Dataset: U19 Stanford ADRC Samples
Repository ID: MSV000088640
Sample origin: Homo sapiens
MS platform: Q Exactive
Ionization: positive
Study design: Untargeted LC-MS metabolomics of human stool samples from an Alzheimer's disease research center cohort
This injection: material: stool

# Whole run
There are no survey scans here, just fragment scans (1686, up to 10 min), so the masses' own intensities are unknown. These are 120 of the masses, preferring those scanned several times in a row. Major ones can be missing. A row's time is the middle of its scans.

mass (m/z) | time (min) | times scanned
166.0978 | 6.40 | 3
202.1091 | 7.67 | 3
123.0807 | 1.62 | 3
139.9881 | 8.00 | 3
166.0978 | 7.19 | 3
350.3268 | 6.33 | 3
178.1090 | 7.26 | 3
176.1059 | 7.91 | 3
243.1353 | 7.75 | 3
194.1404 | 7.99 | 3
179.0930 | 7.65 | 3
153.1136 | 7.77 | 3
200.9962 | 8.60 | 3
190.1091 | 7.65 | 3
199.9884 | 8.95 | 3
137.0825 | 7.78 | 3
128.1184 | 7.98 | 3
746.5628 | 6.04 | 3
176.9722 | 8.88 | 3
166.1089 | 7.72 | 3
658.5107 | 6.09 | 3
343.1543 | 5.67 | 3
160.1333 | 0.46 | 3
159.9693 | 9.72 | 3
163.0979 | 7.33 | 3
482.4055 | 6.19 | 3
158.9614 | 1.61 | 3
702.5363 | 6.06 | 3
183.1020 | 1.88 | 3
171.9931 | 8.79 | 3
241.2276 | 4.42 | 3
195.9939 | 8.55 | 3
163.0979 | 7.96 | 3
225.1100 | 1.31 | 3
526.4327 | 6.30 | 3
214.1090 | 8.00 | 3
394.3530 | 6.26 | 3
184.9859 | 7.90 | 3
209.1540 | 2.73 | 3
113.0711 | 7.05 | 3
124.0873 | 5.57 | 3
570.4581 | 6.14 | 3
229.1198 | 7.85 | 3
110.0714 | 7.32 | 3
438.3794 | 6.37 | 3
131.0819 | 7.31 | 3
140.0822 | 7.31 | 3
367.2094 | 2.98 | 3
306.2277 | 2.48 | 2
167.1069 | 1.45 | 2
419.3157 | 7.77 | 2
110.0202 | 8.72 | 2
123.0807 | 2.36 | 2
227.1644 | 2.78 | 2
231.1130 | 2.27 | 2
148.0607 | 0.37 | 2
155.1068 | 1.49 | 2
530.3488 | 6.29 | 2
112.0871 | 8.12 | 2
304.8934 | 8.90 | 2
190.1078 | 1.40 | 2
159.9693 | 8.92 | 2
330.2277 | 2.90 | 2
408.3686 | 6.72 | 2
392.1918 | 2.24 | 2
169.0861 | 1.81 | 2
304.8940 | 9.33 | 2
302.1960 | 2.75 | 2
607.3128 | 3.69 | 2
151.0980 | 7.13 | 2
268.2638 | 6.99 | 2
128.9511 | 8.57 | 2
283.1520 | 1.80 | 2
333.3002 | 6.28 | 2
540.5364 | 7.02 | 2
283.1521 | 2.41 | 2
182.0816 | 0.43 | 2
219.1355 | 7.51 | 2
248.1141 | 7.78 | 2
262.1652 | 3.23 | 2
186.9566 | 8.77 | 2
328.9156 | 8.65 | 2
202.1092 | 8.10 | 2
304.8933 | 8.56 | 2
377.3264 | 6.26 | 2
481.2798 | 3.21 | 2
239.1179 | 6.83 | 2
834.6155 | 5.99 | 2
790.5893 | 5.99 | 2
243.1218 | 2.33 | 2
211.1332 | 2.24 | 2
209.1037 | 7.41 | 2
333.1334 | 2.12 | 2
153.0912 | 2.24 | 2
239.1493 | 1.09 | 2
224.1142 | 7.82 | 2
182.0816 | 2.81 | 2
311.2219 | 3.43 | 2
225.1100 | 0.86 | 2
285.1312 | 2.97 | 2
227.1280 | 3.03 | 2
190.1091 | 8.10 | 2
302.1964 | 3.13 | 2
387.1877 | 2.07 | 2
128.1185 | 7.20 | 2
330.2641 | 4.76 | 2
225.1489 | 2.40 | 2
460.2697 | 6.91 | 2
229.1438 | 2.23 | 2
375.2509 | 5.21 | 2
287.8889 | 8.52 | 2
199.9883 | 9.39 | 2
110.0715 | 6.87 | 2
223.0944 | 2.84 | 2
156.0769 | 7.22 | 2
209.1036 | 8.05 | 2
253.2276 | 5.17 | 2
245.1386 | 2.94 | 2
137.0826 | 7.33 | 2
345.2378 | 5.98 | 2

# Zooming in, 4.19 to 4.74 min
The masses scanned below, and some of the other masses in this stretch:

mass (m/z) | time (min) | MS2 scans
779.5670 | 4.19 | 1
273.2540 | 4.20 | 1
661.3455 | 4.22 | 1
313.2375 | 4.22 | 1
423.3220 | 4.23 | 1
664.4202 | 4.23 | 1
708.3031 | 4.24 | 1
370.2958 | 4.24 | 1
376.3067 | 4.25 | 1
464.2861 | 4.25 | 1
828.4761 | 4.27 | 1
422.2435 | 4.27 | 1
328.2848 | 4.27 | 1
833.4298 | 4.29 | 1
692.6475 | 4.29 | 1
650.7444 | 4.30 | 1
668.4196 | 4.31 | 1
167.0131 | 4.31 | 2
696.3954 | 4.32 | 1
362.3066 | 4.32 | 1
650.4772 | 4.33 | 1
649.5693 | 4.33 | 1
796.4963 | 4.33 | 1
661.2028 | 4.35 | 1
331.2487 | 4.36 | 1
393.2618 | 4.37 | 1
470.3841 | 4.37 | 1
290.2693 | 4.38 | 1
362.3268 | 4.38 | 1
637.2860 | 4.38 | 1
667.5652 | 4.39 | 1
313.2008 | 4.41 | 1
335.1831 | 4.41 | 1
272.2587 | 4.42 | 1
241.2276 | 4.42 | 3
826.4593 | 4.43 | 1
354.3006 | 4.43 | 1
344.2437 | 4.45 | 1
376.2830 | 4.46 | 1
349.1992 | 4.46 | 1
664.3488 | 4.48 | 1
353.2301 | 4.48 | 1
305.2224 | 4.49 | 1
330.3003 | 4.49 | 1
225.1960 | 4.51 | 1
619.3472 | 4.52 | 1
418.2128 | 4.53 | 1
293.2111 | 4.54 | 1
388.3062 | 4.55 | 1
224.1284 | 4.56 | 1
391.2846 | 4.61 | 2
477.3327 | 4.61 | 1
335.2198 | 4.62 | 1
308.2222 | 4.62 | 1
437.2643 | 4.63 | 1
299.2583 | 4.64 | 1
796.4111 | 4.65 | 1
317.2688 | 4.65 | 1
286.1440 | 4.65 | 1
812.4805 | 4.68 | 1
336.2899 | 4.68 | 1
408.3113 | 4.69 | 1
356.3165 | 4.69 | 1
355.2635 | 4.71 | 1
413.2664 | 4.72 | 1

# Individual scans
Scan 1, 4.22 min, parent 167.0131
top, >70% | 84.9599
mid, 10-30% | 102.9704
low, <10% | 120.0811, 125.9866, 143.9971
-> Likely inorganic or metal-containing ion. Confidence 0.80.

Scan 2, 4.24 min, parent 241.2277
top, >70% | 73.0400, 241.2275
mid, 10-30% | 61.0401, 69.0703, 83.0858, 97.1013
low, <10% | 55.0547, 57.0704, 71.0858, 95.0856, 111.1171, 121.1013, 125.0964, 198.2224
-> Fragment formulas: 198.2224 C13H28N+, 111.1171 C8H15+, 97.1013 C7H13+, 83.0858 C6H11+, 73.0400 C2H5N2O+, 69.0703 C5H9+. Likely formula C14H28N2O ([M+H]+, ion C14H29N2O+). Confidence 0.88.
Candidates for C14H28N2O [M+H]+, with the chance of each:
4-undecylimidazolidin-2-one, CCCCCCCCCCCC1CNC(=O)N1: 8%
5,5-dipentyl-1,3-diazinan-2-one, CCCCCC1(CCCCC)CNC(=O)NC1: 7%
4,5,6-tri(propan-2-yl)-1,3-diazepan-2-one, CC(C)C1CNC(=O)NC(C(C)C)C1C(C)C: 4%
CCCCCC1(CCCCC)CCNC(=O)N1 (in silico): 3%
something else: 78%

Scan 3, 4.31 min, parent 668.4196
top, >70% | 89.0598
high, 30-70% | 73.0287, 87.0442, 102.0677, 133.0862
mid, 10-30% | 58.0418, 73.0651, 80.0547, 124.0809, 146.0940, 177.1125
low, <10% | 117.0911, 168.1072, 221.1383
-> By mass alone: 133.0862 C6H13O3+, 89.0598 C4H9O2+, 87.0442 C4H7O2+, 73.0651 C4H9O+, 73.0287 C3H5O2+. Commonly read as 133.0862 (polyethylene glycol unit), 89.0598 (polyethylene glycol unit), though other structures fit.

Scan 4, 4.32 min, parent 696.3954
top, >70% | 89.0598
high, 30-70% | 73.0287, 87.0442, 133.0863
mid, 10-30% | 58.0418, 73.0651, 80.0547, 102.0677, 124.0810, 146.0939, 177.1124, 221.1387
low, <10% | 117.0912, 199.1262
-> By mass alone: 133.0863 C6H13O3+, 89.0598 C4H9O2+, 87.0442 C4H7O2+, 73.0651 C4H9O+, 73.0287 C3H5O2+. Commonly read as 133.0863 (polyethylene glycol unit), 89.0598 (polyethylene glycol unit), though other structures fit.

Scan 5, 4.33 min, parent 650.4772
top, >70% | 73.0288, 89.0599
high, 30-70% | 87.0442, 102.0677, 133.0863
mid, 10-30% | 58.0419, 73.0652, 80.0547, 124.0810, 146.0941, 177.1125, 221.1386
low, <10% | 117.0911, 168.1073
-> By mass alone: 133.0863 C6H13O3+, 89.0599 C4H9O2+, 87.0442 C4H7O2+, 73.0652 C4H9O+, 73.0288 C3H5O2+. Commonly read as 133.0863 (polyethylene glycol unit), 89.0599 (polyethylene glycol unit), though other structures fit.

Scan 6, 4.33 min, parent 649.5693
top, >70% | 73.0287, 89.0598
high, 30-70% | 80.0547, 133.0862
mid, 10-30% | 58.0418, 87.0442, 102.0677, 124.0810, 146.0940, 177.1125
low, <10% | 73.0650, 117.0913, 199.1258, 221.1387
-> By mass alone: 133.0862 C6H13O3+, 89.0598 C4H9O2+, 87.0442 C4H7O2+, 73.0650 C4H9O+, 73.0287 C3H5O2+. Commonly read as 133.0862 (polyethylene glycol unit), 89.0598 (polyethylene glycol unit), though other structures fit.

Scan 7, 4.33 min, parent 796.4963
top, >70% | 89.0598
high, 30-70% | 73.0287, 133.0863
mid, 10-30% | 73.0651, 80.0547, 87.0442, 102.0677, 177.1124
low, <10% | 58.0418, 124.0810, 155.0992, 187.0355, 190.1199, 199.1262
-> By mass alone: 133.0863 C6H13O3+, 89.0598 C4H9O2+, 87.0442 C4H7O2+, 73.0651 C4H9O+, 73.0287 C3H5O2+. Commonly read as 133.0863 (polyethylene glycol unit), 89.0598 (polyethylene glycol unit), though other structures fit.

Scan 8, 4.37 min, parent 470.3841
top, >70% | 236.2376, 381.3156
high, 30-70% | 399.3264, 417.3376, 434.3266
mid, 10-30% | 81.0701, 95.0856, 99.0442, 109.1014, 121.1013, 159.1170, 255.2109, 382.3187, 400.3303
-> Assigned product ions: 417.3376 C27H45O3+, 399.3264 C27H43O2+, 381.3156 C27H41O+, 236.2376 C16H30N+. The ion is C27H52NO5+. Confidence 1.00. Class: Steroids and steroid derivatives.

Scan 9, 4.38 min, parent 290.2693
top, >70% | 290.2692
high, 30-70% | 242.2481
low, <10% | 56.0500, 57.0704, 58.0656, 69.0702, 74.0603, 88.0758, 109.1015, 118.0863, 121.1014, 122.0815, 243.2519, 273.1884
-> The ion is C16H36NO3+. Confidence 0.99. Class: Organonitrogen compounds.

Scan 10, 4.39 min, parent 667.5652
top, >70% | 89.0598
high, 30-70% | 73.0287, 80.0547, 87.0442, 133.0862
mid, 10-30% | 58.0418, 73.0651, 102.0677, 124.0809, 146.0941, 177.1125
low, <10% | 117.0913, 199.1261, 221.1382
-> By mass alone: 133.0862 C6H13O3+, 89.0598 C4H9O2+, 87.0442 C4H7O2+, 73.0651 C4H9O+, 73.0287 C3H5O2+. Commonly read as 133.0862 (polyethylene glycol unit), 89.0598 (polyethylene glycol unit), though other structures fit.

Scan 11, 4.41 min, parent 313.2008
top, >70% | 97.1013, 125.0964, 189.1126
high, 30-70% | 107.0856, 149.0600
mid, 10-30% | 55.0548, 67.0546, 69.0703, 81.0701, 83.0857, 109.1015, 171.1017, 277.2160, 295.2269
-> Assigned ions: 189.1126 C9H17O4+, 125.0964 C8H13O+. Tentative composition C17H29O5+. Confidence 0.88.

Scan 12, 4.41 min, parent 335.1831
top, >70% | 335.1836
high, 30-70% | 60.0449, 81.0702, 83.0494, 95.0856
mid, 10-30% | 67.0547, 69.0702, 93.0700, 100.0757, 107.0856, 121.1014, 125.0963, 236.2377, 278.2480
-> [M+Na]+ of C17H28O5; best candidate, uncertain: Arteether, CCOC1OC2OC3(C)CCC4C(C)CCC(C1C)C24OO3. This scan alone may not settle the call. Confidence 0.54.
Candidates for C17H28O5 [M+Na]+, with the chance of each:
Arteether, CCOC1OC2OC3(C)CCC4C(C)CCC(C1C)C24OO3: 54%
something else: 46%

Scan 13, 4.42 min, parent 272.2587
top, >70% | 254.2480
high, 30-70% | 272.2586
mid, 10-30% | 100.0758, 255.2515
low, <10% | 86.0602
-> Likely formula C16H33NO2 ([M+H]+, ion C16H34NO2+). Confidence 0.81.
Candidates for C16H33NO2 [M+H]+, with the chance of each:
CCCCCCCCCCCCN1CCOC(O)C1 (in silico): 11%
something else: 89%

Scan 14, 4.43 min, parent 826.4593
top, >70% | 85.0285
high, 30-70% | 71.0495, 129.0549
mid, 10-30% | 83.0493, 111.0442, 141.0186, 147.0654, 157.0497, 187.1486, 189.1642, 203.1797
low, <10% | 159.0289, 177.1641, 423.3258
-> Likely formula C42H64O15 ([M+NH4]+, ion C42H68NO15+). Confidence 0.97.

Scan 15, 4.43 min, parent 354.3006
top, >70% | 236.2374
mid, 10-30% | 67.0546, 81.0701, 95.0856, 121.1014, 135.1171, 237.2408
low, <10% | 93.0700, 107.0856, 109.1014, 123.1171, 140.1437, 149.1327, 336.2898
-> Likely formula C21H39NO3 ([M+H]+, ion C21H40NO3+). Confidence 0.90.

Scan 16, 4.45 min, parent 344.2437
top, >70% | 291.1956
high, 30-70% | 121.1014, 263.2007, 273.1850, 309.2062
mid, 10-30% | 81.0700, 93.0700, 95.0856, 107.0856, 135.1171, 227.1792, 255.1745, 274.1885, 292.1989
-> Likely formula C18H30O5 ([M+NH4]+, ion C18H34NO5+). Confidence 0.99.

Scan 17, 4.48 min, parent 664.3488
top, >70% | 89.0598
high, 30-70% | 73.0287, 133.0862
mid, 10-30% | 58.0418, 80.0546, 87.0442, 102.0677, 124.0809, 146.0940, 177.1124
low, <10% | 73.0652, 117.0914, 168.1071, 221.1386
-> By mass alone: 133.0862 C6H13O3+, 89.0598 C4H9O2+, 87.0442 C4H7O2+, 73.0652 C4H9O+, 73.0287 C3H5O2+. Commonly read as 133.0862 (polyethylene glycol unit), 89.0598 (polyethylene glycol unit), though other structures fit.

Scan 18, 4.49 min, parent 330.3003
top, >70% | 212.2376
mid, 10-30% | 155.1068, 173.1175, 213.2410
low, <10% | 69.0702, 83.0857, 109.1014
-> Likely formula C19H39NO3 ([M+H]+, ion C19H40NO3+). Confidence 0.76.

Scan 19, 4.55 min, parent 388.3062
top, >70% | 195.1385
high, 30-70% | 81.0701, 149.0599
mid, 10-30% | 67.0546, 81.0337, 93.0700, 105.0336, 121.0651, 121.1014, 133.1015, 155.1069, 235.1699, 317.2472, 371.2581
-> Likely formula C21H38O5 ([M+NH4]+, ion C21H42NO5+). Confidence 0.91. Class: Fatty Acyls.

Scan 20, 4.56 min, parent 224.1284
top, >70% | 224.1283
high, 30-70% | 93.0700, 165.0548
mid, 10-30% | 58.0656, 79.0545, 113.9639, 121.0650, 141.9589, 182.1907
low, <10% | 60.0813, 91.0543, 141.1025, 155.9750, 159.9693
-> The ion is C12H18NO3+. Confidence 1.00.

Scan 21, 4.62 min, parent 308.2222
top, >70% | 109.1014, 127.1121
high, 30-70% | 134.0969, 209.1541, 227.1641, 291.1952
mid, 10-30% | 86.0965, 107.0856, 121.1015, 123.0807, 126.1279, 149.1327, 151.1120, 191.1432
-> The ion is C18H30NO3+. Confidence 0.99.

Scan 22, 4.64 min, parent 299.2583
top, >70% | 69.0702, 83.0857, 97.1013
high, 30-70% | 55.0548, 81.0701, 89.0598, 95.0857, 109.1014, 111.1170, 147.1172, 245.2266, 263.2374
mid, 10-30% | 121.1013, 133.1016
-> The ion is C18H35O3+. Confidence 1.00.

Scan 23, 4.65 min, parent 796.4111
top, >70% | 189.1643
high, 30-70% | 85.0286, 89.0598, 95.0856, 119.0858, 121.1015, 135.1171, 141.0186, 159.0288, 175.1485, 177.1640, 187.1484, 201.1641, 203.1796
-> By mass alone: 141.0186 C6H5O4+, 135.1171 C10H15+, 119.0858 C9H11+, 95.0856 C7H11+, 85.0286 C4H5O2+.

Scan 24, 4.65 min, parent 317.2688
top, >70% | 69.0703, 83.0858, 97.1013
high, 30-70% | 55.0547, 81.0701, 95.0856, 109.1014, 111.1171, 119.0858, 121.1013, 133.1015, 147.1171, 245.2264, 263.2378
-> [M+H]+ of C18H36O4; probably 9,10-Dihydroxystearic acid, CCCCCCCCC(O)C(O)CCCCCCCC(=O)O or a near isomer. Confidence 0.83. Class: Fatty Acyls.

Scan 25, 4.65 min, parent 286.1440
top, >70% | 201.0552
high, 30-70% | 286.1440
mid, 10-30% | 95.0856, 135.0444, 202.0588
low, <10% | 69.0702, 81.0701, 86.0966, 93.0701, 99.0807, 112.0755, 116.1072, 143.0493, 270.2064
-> Peaks explained: 201.0552 C12H9O3+, 135.0444 C8H7O2+, 69.0702 C5H9+. Tentative: Piperine (C17H19NO3, [M+H]+), O=C(C=CC=Cc1ccc2c(c1)OCO2)N1CCCCC1, or a close isomer. Compound class: Alkaloids and derivatives.

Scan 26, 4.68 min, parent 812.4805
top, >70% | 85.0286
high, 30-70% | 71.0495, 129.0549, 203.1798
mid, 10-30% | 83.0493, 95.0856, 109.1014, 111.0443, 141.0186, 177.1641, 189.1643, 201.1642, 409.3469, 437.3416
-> Fragments: 203.1798 C15H23+, 85.0286 C4H5O2+, 71.0495 C4H7O+. Likely formula C42H66O14 ([M+NH4]+, ion C42H70NO14+). Confidence 0.99.

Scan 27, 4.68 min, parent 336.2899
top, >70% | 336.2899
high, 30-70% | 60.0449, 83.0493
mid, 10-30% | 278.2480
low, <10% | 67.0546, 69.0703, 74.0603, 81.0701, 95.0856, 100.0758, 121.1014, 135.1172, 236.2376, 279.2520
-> The ion is C21H38NO2+. Confidence 0.99.

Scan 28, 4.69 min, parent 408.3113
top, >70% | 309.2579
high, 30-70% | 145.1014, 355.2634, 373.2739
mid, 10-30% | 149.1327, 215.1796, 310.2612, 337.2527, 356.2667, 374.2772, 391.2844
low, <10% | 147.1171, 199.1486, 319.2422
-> Assigned product ions: 373.2739 C24H37O3+, 355.2634 C24H35O2+, 309.2579 C23H33+, 145.1014 C11H13+. Formula C24H38O4, ion [M+NH4]+. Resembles 12-Ketolithocholic acid (CC(CCC(=O)O)C1CCC2C3CCC4CC(O)CCC4(C)C3CC(=O)C12C) but not peak for peak; possibly an isomer. Belongs to Lipids and lipid-like molecules / Steroids and steroid derivatives.

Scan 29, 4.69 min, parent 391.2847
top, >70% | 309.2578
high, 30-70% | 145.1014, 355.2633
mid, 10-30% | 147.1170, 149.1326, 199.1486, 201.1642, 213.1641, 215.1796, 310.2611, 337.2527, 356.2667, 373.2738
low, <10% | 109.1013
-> Neutral formula C24H38O4 ([M+H]+); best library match 12-Ketolithocholic acid, SMILES CC(CCC(=O)O)C1CCC2C3CCC4CC(O)CCC4(C)C3CC(=O)C12C.

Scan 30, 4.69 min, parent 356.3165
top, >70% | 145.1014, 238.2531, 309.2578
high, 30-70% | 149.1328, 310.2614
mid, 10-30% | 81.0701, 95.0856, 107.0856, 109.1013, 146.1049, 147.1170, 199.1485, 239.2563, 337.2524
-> Tentative composition C21H42NO3+. Confidence 0.84.

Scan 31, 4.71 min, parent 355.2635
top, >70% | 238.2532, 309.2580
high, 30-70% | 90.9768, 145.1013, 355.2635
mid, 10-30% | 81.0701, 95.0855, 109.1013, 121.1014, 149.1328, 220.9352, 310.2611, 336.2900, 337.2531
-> Elutes with scan 28, and together they fit one molecule, C24H38O4, as [M+NH4]+ there and [M+H-2H2O]+ here. That would make the ion C24H35O2+.

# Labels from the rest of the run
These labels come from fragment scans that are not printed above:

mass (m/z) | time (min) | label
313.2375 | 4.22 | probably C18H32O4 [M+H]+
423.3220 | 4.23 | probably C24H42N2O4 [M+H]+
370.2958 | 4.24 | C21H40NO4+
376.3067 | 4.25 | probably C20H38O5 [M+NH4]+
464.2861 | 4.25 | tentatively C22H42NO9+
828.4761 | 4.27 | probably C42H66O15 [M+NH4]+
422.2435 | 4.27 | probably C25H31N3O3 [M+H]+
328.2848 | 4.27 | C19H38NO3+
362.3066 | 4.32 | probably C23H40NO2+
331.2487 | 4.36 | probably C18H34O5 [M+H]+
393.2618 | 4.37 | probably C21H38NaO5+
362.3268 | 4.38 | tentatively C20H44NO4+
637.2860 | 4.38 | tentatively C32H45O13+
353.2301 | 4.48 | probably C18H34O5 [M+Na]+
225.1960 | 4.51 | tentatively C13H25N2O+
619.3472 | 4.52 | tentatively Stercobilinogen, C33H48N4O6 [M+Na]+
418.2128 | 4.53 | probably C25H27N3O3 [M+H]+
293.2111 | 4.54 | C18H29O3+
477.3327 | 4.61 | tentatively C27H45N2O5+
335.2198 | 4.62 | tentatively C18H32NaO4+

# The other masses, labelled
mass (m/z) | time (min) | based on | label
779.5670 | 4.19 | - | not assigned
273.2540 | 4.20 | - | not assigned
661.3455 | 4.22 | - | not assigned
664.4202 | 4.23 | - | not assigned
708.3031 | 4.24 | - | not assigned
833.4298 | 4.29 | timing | probably [M+Na]+ of the molecule that gives 828.4761 (C42H66O15)
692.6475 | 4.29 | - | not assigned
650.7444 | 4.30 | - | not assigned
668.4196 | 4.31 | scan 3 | not assigned
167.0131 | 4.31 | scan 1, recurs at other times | probably an inorganic or metal-containing ion (perhaps background, or a peak's tail)
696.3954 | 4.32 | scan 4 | not assigned
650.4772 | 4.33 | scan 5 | not assigned
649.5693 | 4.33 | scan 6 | not assigned
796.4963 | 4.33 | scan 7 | not assigned
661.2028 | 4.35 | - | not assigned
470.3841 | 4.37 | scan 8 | C27H52NO5+
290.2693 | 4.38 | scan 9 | C16H36NO3+
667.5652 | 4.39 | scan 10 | not assigned
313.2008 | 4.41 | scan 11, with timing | probably [M+H]+ of the molecule that gives 335.1831 (tentatively Arteether)
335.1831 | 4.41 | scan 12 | tentatively Arteether, C17H28O5 [M+Na]+
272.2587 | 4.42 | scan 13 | probably C16H33NO2 [M+H]+
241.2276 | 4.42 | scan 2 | probably C14H28N2O [M+H]+
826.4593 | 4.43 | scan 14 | probably C42H64O15 [M+NH4]+
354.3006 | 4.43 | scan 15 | probably C21H39NO3 [M+H]+
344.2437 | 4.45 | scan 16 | probably C18H30O5 [M+NH4]+
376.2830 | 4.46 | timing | probably [M+Na]+ of the molecule that gives 354.3006 (C21H39NO3)
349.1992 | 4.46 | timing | probably [M+Na]+ of the molecule that gives 344.2437 (C18H30O5)
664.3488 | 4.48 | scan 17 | not assigned
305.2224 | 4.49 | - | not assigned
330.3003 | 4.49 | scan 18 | probably C19H39NO3 [M+H]+
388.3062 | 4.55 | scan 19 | probably C21H38O5 [M+NH4]+
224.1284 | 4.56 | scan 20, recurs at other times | C12H18NO3+ (perhaps background, or a peak's tail)
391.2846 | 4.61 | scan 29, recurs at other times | putatively 12-Ketolithocholic acid, C24H38O4 [M+H]+ (perhaps background, or a peak's tail)
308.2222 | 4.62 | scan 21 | C18H30NO3+
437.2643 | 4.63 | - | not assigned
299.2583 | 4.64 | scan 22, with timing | probably [M+H-H2O]+ of the molecule that gives 317.2688 (likely 9,10-Dihydroxystearic acid or an isomer)
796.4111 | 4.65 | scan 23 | not assigned
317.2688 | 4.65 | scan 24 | likely 9,10-Dihydroxystearic acid or an isomer, C18H36O4 [M+H]+
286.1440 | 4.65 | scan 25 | tentatively Piperine or an isomer, C17H19NO3 [M+H]+
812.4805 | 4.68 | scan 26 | probably C42H66O14 [M+NH4]+
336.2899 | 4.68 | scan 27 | C21H38NO2+
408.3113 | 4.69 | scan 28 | tentatively 12-Ketolithocholic acid or an isomer, C24H38O4 [M+NH4]+
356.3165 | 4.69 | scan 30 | tentatively C21H42NO3+
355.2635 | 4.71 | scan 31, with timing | probably [M+H-2H2O]+ of the molecule that gives 408.3113 (tentatively 12-Ketolithocholic acid or an isomer)
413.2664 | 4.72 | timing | probably [M+Na]+ of the molecule that gives 408.3113 (tentatively 12-Ketolithocholic acid or an isomer)

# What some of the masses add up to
- At 4.27 min, 2 masses probably come from one molecule, C42H66O15: 828.4761 [M+NH4]+ and 833.4298 [M+Na]+.
- At 4.41 min, 2 masses probably come from one molecule, tentatively Arteether (C17H28O5): 335.1831 [M+Na]+ and 313.2008 [M+H]+.
- At 4.43 min, 2 masses probably come from one molecule, C21H39NO3: 354.3006 [M+H]+ and 376.2830 [M+Na]+.
- At 4.45 min, 2 masses probably come from one molecule, C18H30O5: 344.2437 [M+NH4]+ and 349.1992 [M+Na]+.
- At 4.65 min, 2 masses probably come from one molecule, likely 9,10-Dihydroxystearic acid or an isomer (C18H36O4): 317.2688 [M+H]+ and 299.2583 [M+H-H2O]+.
- At 4.69 min, 3 masses probably come from one molecule, tentatively 12-Ketolithocholic acid or an isomer (C24H38O4): 408.3113 [M+NH4]+, 413.2664 [M+Na]+ and 355.2635 [M+H-2H2O]+.